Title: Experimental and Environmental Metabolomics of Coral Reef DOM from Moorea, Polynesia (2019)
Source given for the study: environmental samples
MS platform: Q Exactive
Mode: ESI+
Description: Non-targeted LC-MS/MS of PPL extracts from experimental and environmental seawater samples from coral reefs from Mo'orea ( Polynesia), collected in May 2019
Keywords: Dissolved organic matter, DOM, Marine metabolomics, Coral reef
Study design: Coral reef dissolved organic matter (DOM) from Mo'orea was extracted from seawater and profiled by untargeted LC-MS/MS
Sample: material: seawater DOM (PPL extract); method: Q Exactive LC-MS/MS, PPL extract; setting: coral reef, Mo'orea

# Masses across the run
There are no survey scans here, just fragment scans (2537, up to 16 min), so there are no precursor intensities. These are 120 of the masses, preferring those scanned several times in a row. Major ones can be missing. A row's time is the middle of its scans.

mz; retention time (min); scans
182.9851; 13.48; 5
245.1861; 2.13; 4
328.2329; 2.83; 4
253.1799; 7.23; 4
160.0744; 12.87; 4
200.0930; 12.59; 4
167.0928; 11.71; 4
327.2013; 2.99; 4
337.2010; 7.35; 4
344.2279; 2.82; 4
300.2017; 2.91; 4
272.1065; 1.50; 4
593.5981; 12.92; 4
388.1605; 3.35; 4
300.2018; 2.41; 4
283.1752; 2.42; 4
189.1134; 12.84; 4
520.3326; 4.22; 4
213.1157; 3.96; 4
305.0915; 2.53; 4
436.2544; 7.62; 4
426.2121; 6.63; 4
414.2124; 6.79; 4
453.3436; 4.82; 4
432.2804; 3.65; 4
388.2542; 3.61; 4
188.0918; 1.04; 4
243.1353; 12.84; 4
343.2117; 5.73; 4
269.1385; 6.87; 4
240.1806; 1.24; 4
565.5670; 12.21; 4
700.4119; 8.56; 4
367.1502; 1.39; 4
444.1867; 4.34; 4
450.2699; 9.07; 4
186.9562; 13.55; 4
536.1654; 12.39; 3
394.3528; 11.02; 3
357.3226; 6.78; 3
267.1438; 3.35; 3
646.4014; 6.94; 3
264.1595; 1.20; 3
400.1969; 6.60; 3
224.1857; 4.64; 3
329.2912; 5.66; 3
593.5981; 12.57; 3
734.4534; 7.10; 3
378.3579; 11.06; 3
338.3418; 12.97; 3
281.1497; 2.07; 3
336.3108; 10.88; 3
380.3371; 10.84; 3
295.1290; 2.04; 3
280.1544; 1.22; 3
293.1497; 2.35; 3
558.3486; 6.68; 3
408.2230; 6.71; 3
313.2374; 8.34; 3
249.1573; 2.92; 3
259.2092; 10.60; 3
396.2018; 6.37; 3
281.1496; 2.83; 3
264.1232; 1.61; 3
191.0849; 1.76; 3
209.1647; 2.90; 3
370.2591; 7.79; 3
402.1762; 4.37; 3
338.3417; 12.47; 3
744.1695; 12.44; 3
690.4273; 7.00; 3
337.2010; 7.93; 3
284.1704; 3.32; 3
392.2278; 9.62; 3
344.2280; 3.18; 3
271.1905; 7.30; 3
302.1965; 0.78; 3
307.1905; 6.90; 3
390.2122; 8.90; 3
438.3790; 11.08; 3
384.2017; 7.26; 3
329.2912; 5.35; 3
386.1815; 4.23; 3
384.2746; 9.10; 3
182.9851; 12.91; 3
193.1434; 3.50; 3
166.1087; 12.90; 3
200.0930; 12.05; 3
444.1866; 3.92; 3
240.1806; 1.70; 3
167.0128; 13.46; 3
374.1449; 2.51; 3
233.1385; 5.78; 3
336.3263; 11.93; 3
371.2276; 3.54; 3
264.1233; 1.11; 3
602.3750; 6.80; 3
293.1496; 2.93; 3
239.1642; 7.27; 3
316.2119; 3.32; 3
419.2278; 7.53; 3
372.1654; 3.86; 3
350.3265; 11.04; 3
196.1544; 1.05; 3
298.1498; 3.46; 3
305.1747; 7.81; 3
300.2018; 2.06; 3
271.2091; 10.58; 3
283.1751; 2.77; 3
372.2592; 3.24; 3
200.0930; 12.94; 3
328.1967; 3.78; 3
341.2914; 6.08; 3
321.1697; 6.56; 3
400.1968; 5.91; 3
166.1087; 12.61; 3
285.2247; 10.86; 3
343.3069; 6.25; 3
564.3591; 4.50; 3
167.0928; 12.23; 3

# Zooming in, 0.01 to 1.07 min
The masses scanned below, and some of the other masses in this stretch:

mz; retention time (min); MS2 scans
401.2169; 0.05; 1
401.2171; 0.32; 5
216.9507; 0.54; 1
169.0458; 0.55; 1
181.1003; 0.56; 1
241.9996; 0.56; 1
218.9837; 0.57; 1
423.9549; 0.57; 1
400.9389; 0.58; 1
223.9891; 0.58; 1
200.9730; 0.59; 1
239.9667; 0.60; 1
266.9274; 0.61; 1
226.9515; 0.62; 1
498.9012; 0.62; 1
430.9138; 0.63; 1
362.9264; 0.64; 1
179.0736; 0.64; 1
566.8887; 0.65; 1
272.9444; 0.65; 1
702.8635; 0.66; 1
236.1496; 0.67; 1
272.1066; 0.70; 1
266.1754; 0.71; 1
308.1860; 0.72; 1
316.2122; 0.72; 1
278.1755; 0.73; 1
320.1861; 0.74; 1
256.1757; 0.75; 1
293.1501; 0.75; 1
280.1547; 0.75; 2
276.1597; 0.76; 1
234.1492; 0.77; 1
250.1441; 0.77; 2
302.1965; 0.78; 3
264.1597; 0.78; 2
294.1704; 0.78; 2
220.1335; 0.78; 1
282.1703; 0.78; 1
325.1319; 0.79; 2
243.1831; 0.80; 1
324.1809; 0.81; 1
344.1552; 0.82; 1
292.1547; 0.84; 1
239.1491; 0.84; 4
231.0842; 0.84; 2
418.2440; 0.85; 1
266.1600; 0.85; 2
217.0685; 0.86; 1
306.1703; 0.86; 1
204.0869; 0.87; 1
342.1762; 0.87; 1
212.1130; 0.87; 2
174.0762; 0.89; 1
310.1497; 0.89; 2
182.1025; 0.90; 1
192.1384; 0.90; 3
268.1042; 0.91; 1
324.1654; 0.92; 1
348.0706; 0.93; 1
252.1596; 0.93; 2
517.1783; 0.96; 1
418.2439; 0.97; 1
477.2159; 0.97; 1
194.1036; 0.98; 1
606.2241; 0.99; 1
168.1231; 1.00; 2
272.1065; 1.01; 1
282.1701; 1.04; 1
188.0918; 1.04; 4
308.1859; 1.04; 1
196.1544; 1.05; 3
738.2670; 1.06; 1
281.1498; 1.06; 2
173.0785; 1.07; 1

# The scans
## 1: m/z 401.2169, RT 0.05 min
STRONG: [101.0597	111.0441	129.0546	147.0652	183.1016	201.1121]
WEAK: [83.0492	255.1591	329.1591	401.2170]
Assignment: Ion formula C20H33O8+; adduct and structure open.
Peaks:
m/z 401.2170 C20H33O8+ precursor
m/z 255.1591 C14H23O4+
m/z 201.1121 C10H17O4+
m/z 183.1016 C10H15O3+
m/z 147.0652 C6H11O4+
m/z 129.0546 C6H9O3+
m/z 111.0441 C6H7O2+
m/z 101.0597 C5H9O2+
m/z 83.0492 C5H7O+

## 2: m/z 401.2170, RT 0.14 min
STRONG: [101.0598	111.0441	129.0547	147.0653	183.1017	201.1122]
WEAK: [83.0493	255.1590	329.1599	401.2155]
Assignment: Ion formula C20H33O8+; adduct and structure open.
Peaks:
m/z 401.2155 C20H33O8+ precursor
m/z 329.1599 C16H25O7+ loss of C4H8O
m/z 255.1590 C14H23O4+
m/z 201.1122 C10H17O4+
m/z 183.1017 C10H15O3+
m/z 147.0653 C6H11O4+
m/z 129.0547 C6H9O3+
m/z 111.0441 C6H7O2+
m/z 101.0598 C5H9O2+
m/z 83.0493 C5H7O+

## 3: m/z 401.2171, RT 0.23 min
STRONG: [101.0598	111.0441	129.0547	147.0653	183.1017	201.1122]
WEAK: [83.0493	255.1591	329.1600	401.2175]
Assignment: Ion formula C20H33O8+; adduct and structure open.
Peaks:
m/z 401.2175 C20H33O8+ precursor
m/z 255.1591 C14H23O4+
m/z 201.1122 C10H17O4+
m/z 183.1017 C10H15O3+
m/z 147.0653 C6H11O4+
m/z 129.0547 C6H9O3+
m/z 111.0441 C6H7O2+
m/z 101.0598 C5H9O2+
m/z 83.0493 C5H7O+

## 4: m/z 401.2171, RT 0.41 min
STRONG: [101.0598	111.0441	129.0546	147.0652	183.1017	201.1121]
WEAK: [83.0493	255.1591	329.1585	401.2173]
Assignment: Ion formula C20H33O8+; adduct and structure open.
Peaks:
m/z 401.2173 C20H33O8+ precursor
m/z 255.1591 C14H23O4+
m/z 201.1121 C10H17O4+
m/z 183.1017 C10H15O3+
m/z 147.0652 C6H11O4+
m/z 129.0546 C6H9O3+
m/z 111.0441 C6H7O2+
m/z 101.0598 C5H9O2+
m/z 83.0493 C5H7O+

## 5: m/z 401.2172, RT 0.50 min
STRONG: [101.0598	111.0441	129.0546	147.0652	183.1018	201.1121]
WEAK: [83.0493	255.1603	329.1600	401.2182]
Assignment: Ion formula C20H33O8+; adduct and structure open. Likely class: Carboxylic acids and derivatives.
Peaks:
m/z 401.2182 C20H33O8+ precursor
m/z 201.1121 C10H17O4+
m/z 183.1018 C10H15O3+
m/z 147.0652 C6H11O4+
m/z 129.0546 C6H9O3+
m/z 111.0441 C6H7O2+
m/z 101.0598 C5H9O2+
m/z 83.0493 C5H7O+

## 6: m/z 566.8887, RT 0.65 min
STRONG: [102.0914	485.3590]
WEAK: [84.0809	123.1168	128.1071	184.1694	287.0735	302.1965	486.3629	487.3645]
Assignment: Likely salt cluster ion. A better scan would help confirm this.

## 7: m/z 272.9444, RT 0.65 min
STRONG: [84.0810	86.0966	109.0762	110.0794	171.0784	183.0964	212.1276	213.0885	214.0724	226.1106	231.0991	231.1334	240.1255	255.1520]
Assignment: Likely inorganic or metal-containing ion. A better scan would help confirm this.

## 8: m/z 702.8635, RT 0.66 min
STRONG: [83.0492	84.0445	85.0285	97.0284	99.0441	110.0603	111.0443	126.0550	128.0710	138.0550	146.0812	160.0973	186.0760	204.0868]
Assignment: By mass alone: 160.0973 C7H14NO3+, 146.0812 C6H12NO3+, 138.0550 C7H8NO2+, 128.0710 C6H10NO2+, 126.0550 C6H8NO2+, 111.0443 C6H7O2+, 110.0603 C6H8NO+, 99.0441 C5H7O2+, 97.0284 C5H5O2+, 85.0285 C4H5O2+, 84.0445 C4H6NO+, 83.0492 C5H7O+. Often a marker: 84.0445 (glutamate or glutamine fragment); isomers are possible.

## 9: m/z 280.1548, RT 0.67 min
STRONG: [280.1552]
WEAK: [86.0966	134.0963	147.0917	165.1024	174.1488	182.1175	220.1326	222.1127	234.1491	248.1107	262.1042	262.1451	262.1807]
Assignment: Tentative composition C15H22NO4+.
Peaks:
m/z 280.1552 C15H22NO4+ precursor
m/z 234.1491 C14H20NO2+ loss of CH2O2
m/z 222.1127 C12H16NO3+ loss of C3H6O
m/z 220.1326 C13H18NO2+ loss of C2H4O2
m/z 182.1175 C10H16NO2+ loss of C5H6O2
m/z 134.0963 C9H12N+
m/z 86.0966 C5H12N+

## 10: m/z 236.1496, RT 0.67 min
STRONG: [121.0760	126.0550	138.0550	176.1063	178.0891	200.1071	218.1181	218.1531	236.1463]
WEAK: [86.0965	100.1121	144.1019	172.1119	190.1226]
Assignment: Ion formula C10H22NO5+; adduct and structure open. A better scan would help confirm this.

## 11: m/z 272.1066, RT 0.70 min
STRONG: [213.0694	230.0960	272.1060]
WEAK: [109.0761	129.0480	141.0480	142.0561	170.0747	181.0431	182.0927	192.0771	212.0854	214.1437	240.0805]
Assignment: C11H18N3O3S+; most likely C11H17N3O3S as [M+H]+. No structure assigned. Likely class: Carboxylic acids and derivatives.
Structure candidates for C11H17N3O3S [M+H]+, most likely first:
COC(=O)C(Cc1c(SC)ncn1C)NC(C)=O (in silico), p=0.11
none of these, p=0.89
Peaks:
m/z 272.1060 C11H18N3O3S+ precursor
m/z 240.0805 C10H14N3O2S+ loss of CH4O
m/z 230.0960 C9H16N3O2S+ loss of C2H2O
m/z 213.0694 C9H13N2O2S+ loss of C2H5NO
m/z 212.0854 C9H14N3OS+ loss of C2H4O2
m/z 192.0771 C9H10N3O2+
m/z 182.0927 C8H12N3O2+ loss of C3H6OS
m/z 181.0431 C8H9N2OS+ loss of C3H9NO2
m/z 170.0747 C7H12N3S+
m/z 141.0480 C6H9N2S+
m/z 129.0480 C5H9N2S+
m/z 109.0761 C6H9N2+

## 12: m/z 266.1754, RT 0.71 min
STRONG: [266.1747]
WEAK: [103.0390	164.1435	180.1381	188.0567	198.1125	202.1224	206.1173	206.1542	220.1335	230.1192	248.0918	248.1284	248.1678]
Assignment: Ion formula C15H24NO3+; adduct and structure open. A better scan would help confirm this.

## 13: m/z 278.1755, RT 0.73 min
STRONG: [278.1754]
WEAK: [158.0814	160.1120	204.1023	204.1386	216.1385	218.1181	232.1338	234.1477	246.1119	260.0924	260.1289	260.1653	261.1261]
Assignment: Tentative composition C16H24NO3+.
Peaks:
m/z 278.1754 C16H24NO3+ precursor
m/z 260.1653 C16H22NO2+ loss of H2O
m/z 232.1338 C14H18NO2+ loss of C2H6O
m/z 218.1181 C13H16NO2+ loss of C3H8O
m/z 216.1385 C14H18NO+ loss of C2H6O2
m/z 204.1386 C13H18NO+ loss of C3H6O2
m/z 204.1023 C12H14NO2+ loss of C4H10O
m/z 160.1120 C11H14N+
m/z 158.0814 C7H12NO3+

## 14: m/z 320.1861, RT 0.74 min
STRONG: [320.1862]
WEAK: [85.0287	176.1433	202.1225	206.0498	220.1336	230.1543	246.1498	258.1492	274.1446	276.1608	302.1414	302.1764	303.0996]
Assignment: Tentative composition C18H26NO4+.
Peaks:
m/z 320.1862 C18H26NO4+ precursor
m/z 274.1446 C16H20NO3+ loss of C2H6O
m/z 258.1492 C16H20NO2+ loss of C2H6O2
m/z 246.1498 C15H20NO2+ loss of C3H6O2
m/z 230.1543 C15H20NO+ loss of C3H6O3
m/z 220.1336 C13H18NO2+
m/z 202.1225 C13H16NO+
m/z 176.1433 C12H18N+
m/z 85.0287 C4H5O2+

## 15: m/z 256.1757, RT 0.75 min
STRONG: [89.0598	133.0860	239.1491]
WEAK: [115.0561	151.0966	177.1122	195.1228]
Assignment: pentaethylene glycol, OCCOCCOCCOCCOCCO; C10H22O6, [M+NH4]+. No standard was run. Likely class: Organooxygen compounds.
Structure candidates for C10H22O6 [M+NH4]+, most likely first:
pentaethylene glycol, OCCOCCOCCOCCOCCO, p=0.91
none of these, p=0.09
Peaks:
m/z 239.1491 C10H23O6+ loss of NH3
m/z 195.1228 C8H19O5+ (*OCCOCCOCCOCCO)
m/z 177.1122 C8H17O4+ (*CCOCCOCCOCCO)
m/z 151.0966 C6H15O4+ (*OCCOCCOCCO)
m/z 133.0860 C6H13O3+ (*CCOCCOCCO)
m/z 89.0598 C4H9O2+ (*CCOCCO)

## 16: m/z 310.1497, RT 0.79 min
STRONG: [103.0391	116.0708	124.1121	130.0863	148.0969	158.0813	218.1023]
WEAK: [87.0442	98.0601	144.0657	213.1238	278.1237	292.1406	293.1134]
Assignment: Ion formula C12H24NO8+; adduct and structure open.
Peaks:
m/z 278.1237 C11H20NO7+ loss of CH4O
m/z 218.1023 C9H16NO5+ loss of C3H8O3
m/z 158.0813 C7H12NO3+
m/z 148.0969 C6H14NO3+
m/z 144.0657 C6H10NO3+
m/z 130.0863 C6H12NO2+
m/z 124.1121 C8H14N+
m/z 116.0708 C5H10NO2+
m/z 103.0391 C4H7O3+
m/z 98.0601 C5H8NO+
m/z 87.0442 C4H7O2+

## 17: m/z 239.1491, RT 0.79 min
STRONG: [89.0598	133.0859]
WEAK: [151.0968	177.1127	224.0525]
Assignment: Ion formula C10H23O6+; adduct and structure open.
Peaks:
m/z 177.1127 C8H17O4+ loss of C2H6O2
m/z 133.0859 C6H13O3+
m/z 89.0598 C4H9O2+

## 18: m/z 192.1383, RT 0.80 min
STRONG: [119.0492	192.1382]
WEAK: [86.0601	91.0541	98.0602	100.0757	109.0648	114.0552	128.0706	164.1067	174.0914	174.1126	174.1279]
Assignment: Ion formula C12H18NO+; adduct and structure open. Likely class: Benzene and substituted derivatives.
Peaks:
m/z 192.1382 C12H18NO+ precursor
m/z 174.1279 C12H16N+ loss of H2O
m/z 119.0492 C8H7O+ loss of C4H11N
m/z 100.0757 C5H10NO+ loss of C7H8

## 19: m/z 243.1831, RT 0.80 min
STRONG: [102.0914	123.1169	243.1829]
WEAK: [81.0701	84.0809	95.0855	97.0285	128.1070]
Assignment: By mass alone: 123.1169 C9H15+, 102.0914 C5H12NO+, 84.0809 C5H10N+, 81.0701 C6H9+.

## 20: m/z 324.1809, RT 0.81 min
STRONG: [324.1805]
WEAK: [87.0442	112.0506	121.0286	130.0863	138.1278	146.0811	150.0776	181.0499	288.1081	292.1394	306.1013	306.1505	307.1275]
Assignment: Tentative composition C17H26NO5+. A better scan would help confirm this.
Peaks:
m/z 324.1805 C17H26NO5+ precursor
m/z 181.0499 C9H9O4+
m/z 121.0286 C7H5O2+
m/z 87.0442 C4H7O2+

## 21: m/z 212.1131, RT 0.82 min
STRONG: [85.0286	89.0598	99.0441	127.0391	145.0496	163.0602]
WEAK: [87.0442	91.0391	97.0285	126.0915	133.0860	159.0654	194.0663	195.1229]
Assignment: C7H18NO6+; most likely C7H14O6 as [M+NH4]+. No structure assigned. Likely class: Organooxygen compounds.
Structure candidates for C7H14O6 [M+NH4]+, most likely first:
Methyl beta-galactoside, COC1OC(CO)C(O)C(O)C1O, p=0.49
1-(5-hydroxy-4-methoxy-1,3-dioxan-2-yl)ethane-1,2-diol, COC1OC(C(O)CO)OCC1O, p=0.11
none of these, p=0.40
Peaks:
m/z 163.0602 C6H11O5+
m/z 159.0654 C7H11O4+ loss of 2 H2O + NH3
m/z 145.0496 C6H9O4+
m/z 133.0860 C6H13O3+ loss of CH5NO3
m/z 127.0391 C6H7O3+
m/z 99.0441 C5H7O2+
m/z 97.0285 C5H5O2+
m/z 91.0391 C3H7O3+
m/z 89.0598 C4H9O2+
m/z 87.0442 C4H7O2+
m/z 85.0286 C4H5O2+

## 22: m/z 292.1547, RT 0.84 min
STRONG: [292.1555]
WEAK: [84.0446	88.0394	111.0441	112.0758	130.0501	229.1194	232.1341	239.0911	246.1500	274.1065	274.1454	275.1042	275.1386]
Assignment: Ion formula C16H22NO4+; adduct and structure open.
Peaks:
m/z 292.1555 C16H22NO4+ precursor
m/z 232.1341 C14H18NO2+ loss of C2H4O2
m/z 130.0501 C5H8NO3+
m/z 112.0758 C6H10NO+
m/z 111.0441 C6H7O2+
m/z 88.0394 C3H6NO2+
m/z 84.0446 C4H6NO+

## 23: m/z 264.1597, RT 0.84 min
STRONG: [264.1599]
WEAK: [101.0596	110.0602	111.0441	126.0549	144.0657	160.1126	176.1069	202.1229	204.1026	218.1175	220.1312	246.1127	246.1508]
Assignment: Ion formula C15H22NO3+; adduct and structure open.
Peaks:
m/z 264.1599 C15H22NO3+ precursor
m/z 218.1175 C13H16NO2+ loss of C2H6O
m/z 204.1026 C12H14NO2+ loss of C3H8O
m/z 202.1229 C13H16NO+ loss of C2H6O2
m/z 176.1069 C11H14NO+ loss of C4H8O2
m/z 160.1126 C11H14N+
m/z 144.0657 C6H10NO3+
m/z 126.0549 C6H8NO2+
m/z 111.0441 C6H7O2+
m/z 110.0602 C6H8NO+
m/z 101.0596 C5H9O2+

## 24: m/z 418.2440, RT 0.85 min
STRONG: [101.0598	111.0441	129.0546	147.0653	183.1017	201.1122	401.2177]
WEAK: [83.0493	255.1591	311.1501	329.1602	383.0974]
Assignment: C20H32O8, [M+NH4]+: (AA-BD)2 cylic or an isomer (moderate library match). O=C1CCCCC(=O)OCCCCOC(=O)CCCCC(=O)OCCCCO1.
Peaks:
m/z 401.2177 C20H33O8+ loss of NH3
m/z 255.1591 C14H23O4+
m/z 201.1122 C10H17O4+
m/z 183.1017 C10H15O3+
m/z 147.0653 C6H11O4+
m/z 129.0546 C6H9O3+
m/z 111.0441 C6H7O2+
m/z 101.0598 C5H9O2+
m/z 83.0493 C5H7O+

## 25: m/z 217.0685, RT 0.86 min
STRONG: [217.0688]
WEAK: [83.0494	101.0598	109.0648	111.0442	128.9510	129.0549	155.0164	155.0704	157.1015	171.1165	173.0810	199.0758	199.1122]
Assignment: Elutes with scan 21, and together they fit one molecule, C7H14O6, as [M+NH4]+ there and [M+Na]+ here. So this ion is probably C7H14NaO6+.

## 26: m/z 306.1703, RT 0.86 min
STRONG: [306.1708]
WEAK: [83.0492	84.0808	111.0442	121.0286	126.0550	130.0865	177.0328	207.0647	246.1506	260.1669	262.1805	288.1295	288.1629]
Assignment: Tentative composition C17H24NO4+.
Structure candidates for C17H23NO4 [M+H]+, most likely first:
Cc1cc(C)c2c(c1)C(O)C(N1CCCC(C(=O)O)C1)CO2, p=0.05
Cc1cc2c(cc1C)C(O)C(N1CCCC(C(=O)O)C1)CO2, p=0.04
Cc1cc2c(cc1C)C(O)C(N1CCC(C(=O)O)CC1)CO2, p=0.03
none of these, p=0.88
Peaks:
m/z 306.1708 C17H24NO4+ precursor
m/z 262.1805 C16H24NO2+ loss of CO2
m/z 207.0647 C11H11O4+ loss of C6H13N
m/z 130.0865 C6H12NO2+
m/z 126.0550 C6H8NO2+
m/z 121.0286 C7H5O2+
m/z 111.0442 C6H7O2+
m/z 84.0808 C5H10N+
m/z 83.0492 C5H7O+

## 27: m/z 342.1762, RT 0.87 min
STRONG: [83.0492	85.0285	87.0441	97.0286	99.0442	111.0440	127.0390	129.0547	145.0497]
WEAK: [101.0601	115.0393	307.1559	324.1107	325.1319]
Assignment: C13H28NO9+; most likely C13H24O9 as [M+NH4]+. No structure assigned.
Peaks:
m/z 145.0497 C6H9O4+
m/z 129.0547 C6H9O3+
m/z 127.0390 C6H7O3+
m/z 115.0393 C5H7O3+
m/z 111.0440 C6H7O2+
m/z 101.0601 C5H9O2+
m/z 99.0442 C5H7O2+
m/z 97.0286 C5H5O2+
m/z 87.0441 C4H7O2+
m/z 85.0285 C4H5O2+
m/z 83.0492 C5H7O+

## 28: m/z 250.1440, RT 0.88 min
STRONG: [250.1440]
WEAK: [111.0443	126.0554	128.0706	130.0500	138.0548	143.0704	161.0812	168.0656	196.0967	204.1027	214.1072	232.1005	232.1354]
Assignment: Tentative composition C14H20NO3+.
Peaks:
m/z 250.1440 C14H20NO3+ precursor
m/z 204.1027 C12H14NO2+ loss of C2H6O
m/z 196.0967 C10H14NO3+ loss of C4H6
m/z 168.0656 C8H10NO3+ loss of C6H10
m/z 143.0704 C7H11O3+
m/z 138.0548 C7H8NO2+
m/z 130.0500 C5H8NO3+
m/z 128.0706 C6H10NO2+
m/z 126.0554 C6H8NO2+
m/z 111.0443 C6H7O2+

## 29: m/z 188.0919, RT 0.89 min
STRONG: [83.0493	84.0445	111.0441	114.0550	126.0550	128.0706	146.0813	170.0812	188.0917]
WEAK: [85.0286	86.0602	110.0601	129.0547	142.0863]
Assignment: Ion formula C8H14NO4+; adduct and structure open. Likely class: Organooxygen compounds.
Peaks:
m/z 188.0917 C8H14NO4+ precursor
m/z 170.0812 C8H12NO3+ loss of H2O
m/z 146.0813 C6H12NO3+ loss of C2H2O
m/z 142.0863 C7H12NO2+ loss of CH2O2
m/z 129.0547 C6H9O3+ loss of C2H5NO
m/z 128.0706 C6H10NO2+ loss of C2H4O2
m/z 126.0550 C6H8NO2+ loss of C2H6O2
m/z 114.0550 C5H8NO2+ loss of C3H6O2
m/z 111.0441 C6H7O2+ loss of C2H7NO2
m/z 110.0601 C6H8NO+ loss of C2H6O3
m/z 86.0602 C4H8NO+
m/z 85.0286 C4H5O2+
m/z 84.0445 C4H6NO+
m/z 83.0493 C5H7O+

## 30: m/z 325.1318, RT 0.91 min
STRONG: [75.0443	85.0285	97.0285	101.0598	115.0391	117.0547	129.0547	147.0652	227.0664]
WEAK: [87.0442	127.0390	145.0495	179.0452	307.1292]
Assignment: Tentative formulas, best first: C13H25O7S+ 0.24. By mass alone: 147.0652 C6H11O4+, 145.0495 C6H9O4+, 129.0547 C6H9O3+, 127.0390 C6H7O3+, 117.0547 C5H9O3+, 115.0391 C5H7O3+, 101.0598 C5H9O2+, 97.0285 C5H5O2+, 87.0442 C4H7O2+, 85.0285 C4H5O2+, 75.0443 C3H7O2+.

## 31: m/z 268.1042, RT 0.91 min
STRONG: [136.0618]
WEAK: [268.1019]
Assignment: [M+H]+ of C10H13N5O4, probably Adenosine, Nc1ncnc2c1ncn2C1OC(CO)C(O)C1O.
Structure candidates for C10H13N5O4 [M+H]+, most likely first:
Adenosine, Nc1ncnc2c1ncn2C1OC(CO)C(O)C1O, p=0.81
none of these, p=0.19
Peaks:
m/z 268.1019 C10H14N5O4+ precursor
m/z 136.0618 C5H6N5+ protonated adenine

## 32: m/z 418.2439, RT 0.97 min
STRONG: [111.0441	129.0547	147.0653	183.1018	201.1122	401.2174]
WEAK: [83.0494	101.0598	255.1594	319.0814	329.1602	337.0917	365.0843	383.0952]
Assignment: Ion formula C20H36NO8+; adduct and structure open.
Peaks:
m/z 401.2174 C20H33O8+ loss of NH3
m/z 329.1602 C16H25O7+ loss of C4H11NO
m/z 255.1594 C14H23O4+
m/z 201.1122 C10H17O4+
m/z 183.1018 C10H15O3+
m/z 147.0653 C6H11O4+
m/z 129.0547 C6H9O3+
m/z 111.0441 C6H7O2+
m/z 101.0598 C5H9O2+
m/z 83.0494 C5H7O+

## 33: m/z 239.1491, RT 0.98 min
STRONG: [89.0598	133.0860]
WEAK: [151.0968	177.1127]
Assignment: Ion formula C10H23O6+; adduct and structure open.
Peaks:
m/z 133.0860 C6H13O3+
m/z 89.0598 C4H9O2+

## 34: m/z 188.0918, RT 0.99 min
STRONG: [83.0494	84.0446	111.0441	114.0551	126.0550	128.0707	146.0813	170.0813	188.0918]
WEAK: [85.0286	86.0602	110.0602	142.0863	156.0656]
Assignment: Ion formula C8H14NO4+; adduct and structure open. Likely class: Organooxygen compounds.
Peaks:
m/z 188.0918 C8H14NO4+ precursor
m/z 170.0813 C8H12NO3+ loss of H2O
m/z 156.0656 C7H10NO3+ loss of CH4O
m/z 146.0813 C6H12NO3+ loss of C2H2O
m/z 142.0863 C7H12NO2+ loss of CH2O2
m/z 128.0707 C6H10NO2+ loss of C2H4O2
m/z 126.0550 C6H8NO2+ loss of C2H6O2
m/z 114.0551 C5H8NO2+ loss of C3H6O2
m/z 111.0441 C6H7O2+ loss of C2H7NO2
m/z 110.0602 C6H8NO+ loss of C2H6O3
m/z 86.0602 C4H8NO+
m/z 85.0286 C4H5O2+
m/z 84.0446 C4H6NO+
m/z 83.0494 C5H7O+

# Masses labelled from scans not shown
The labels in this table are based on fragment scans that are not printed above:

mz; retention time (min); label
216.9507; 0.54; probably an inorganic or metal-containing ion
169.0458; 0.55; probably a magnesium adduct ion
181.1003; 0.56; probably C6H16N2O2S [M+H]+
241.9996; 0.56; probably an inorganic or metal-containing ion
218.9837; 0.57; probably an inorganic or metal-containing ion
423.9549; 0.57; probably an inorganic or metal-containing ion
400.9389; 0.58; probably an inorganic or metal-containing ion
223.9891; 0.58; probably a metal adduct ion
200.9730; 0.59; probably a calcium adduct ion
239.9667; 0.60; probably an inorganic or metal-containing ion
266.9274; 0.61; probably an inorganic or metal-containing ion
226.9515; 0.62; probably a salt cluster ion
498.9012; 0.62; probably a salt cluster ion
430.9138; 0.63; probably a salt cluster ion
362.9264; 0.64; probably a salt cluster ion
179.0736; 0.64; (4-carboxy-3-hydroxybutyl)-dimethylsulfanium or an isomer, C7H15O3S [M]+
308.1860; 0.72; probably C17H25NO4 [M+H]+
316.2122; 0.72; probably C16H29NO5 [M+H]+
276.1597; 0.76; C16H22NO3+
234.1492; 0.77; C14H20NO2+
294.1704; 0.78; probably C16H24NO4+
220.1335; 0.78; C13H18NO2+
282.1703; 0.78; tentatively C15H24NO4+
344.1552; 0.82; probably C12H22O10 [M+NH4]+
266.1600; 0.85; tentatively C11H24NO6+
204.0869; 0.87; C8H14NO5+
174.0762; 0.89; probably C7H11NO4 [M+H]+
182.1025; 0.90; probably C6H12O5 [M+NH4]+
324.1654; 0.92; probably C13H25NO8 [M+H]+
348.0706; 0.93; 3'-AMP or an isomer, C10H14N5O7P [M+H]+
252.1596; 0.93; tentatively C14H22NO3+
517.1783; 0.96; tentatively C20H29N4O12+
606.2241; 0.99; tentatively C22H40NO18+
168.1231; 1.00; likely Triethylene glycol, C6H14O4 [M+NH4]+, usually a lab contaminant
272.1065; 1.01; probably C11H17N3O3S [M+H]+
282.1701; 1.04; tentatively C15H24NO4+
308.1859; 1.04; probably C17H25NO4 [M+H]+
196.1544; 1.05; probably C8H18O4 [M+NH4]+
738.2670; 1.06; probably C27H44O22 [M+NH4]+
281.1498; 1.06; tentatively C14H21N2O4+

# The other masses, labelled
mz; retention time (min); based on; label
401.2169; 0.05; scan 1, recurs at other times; C20H33O8+ (perhaps background, or a peak's tail)
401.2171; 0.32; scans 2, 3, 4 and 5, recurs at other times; C20H33O8+ (perhaps background, or a peak's tail)
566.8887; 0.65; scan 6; probably a salt cluster ion
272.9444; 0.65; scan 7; probably an inorganic or metal-containing ion
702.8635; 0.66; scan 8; not assigned
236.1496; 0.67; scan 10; probably C10H22NO5+
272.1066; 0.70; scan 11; probably C11H17N3O3S [M+H]+
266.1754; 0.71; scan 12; probably C15H24NO3+
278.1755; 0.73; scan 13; tentatively C16H24NO3+
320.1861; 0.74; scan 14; tentatively C18H26NO4+
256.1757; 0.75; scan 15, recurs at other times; pentaethylene glycol, C10H22O6 [M+NH4]+, usually a lab contaminant (perhaps background, or a peak's tail)
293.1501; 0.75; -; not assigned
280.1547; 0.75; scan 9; tentatively C15H22NO4+
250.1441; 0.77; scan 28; tentatively C14H20NO3+
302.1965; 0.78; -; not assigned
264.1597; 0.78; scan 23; C15H22NO3+
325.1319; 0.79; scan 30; not assigned
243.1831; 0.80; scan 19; not assigned
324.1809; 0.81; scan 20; tentatively C17H26NO5+
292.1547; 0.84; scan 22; C16H22NO4+
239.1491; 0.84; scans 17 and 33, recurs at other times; C10H23O6+ (perhaps background, or a peak's tail)
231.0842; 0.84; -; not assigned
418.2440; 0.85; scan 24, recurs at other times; tentatively (AA-BD)2 cylic or an isomer, C20H32O8 [M+NH4]+, usually a lab contaminant (perhaps background, or a peak's tail)
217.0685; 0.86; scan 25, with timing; probably [M+Na]+ of the molecule that gives 212.1130 (C7H14O6)
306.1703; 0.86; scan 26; tentatively C17H24NO4+
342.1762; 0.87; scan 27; probably C13H24O9 [M+NH4]+
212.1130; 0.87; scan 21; probably C7H14O6 [M+NH4]+
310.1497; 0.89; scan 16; C12H24NO8+
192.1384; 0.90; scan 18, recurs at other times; C12H18NO+ (perhaps background, or a peak's tail)
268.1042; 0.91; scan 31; likely Adenosine, C10H13N5O4 [M+H]+
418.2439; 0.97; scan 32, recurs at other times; C20H36NO8+ (perhaps background, or a peak's tail)
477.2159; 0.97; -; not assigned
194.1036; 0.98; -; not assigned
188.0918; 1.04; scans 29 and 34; C8H14NO4+
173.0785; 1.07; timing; probably [M+Na]+ of the molecule that gives 168.1231 (likely Triethylene glycol), usually a lab contaminant

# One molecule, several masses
- At 0.87 min, 2 masses probably come from one molecule, C7H14O6: 212.1130 [M+NH4]+ and 217.0685 [M+Na]+.
- At 1.00 min, 2 masses probably come from one molecule, likely Triethylene glycol (C6H14O4), usually a lab contaminant: 168.1231 [M+NH4]+ and 173.0785 [M+Na]+.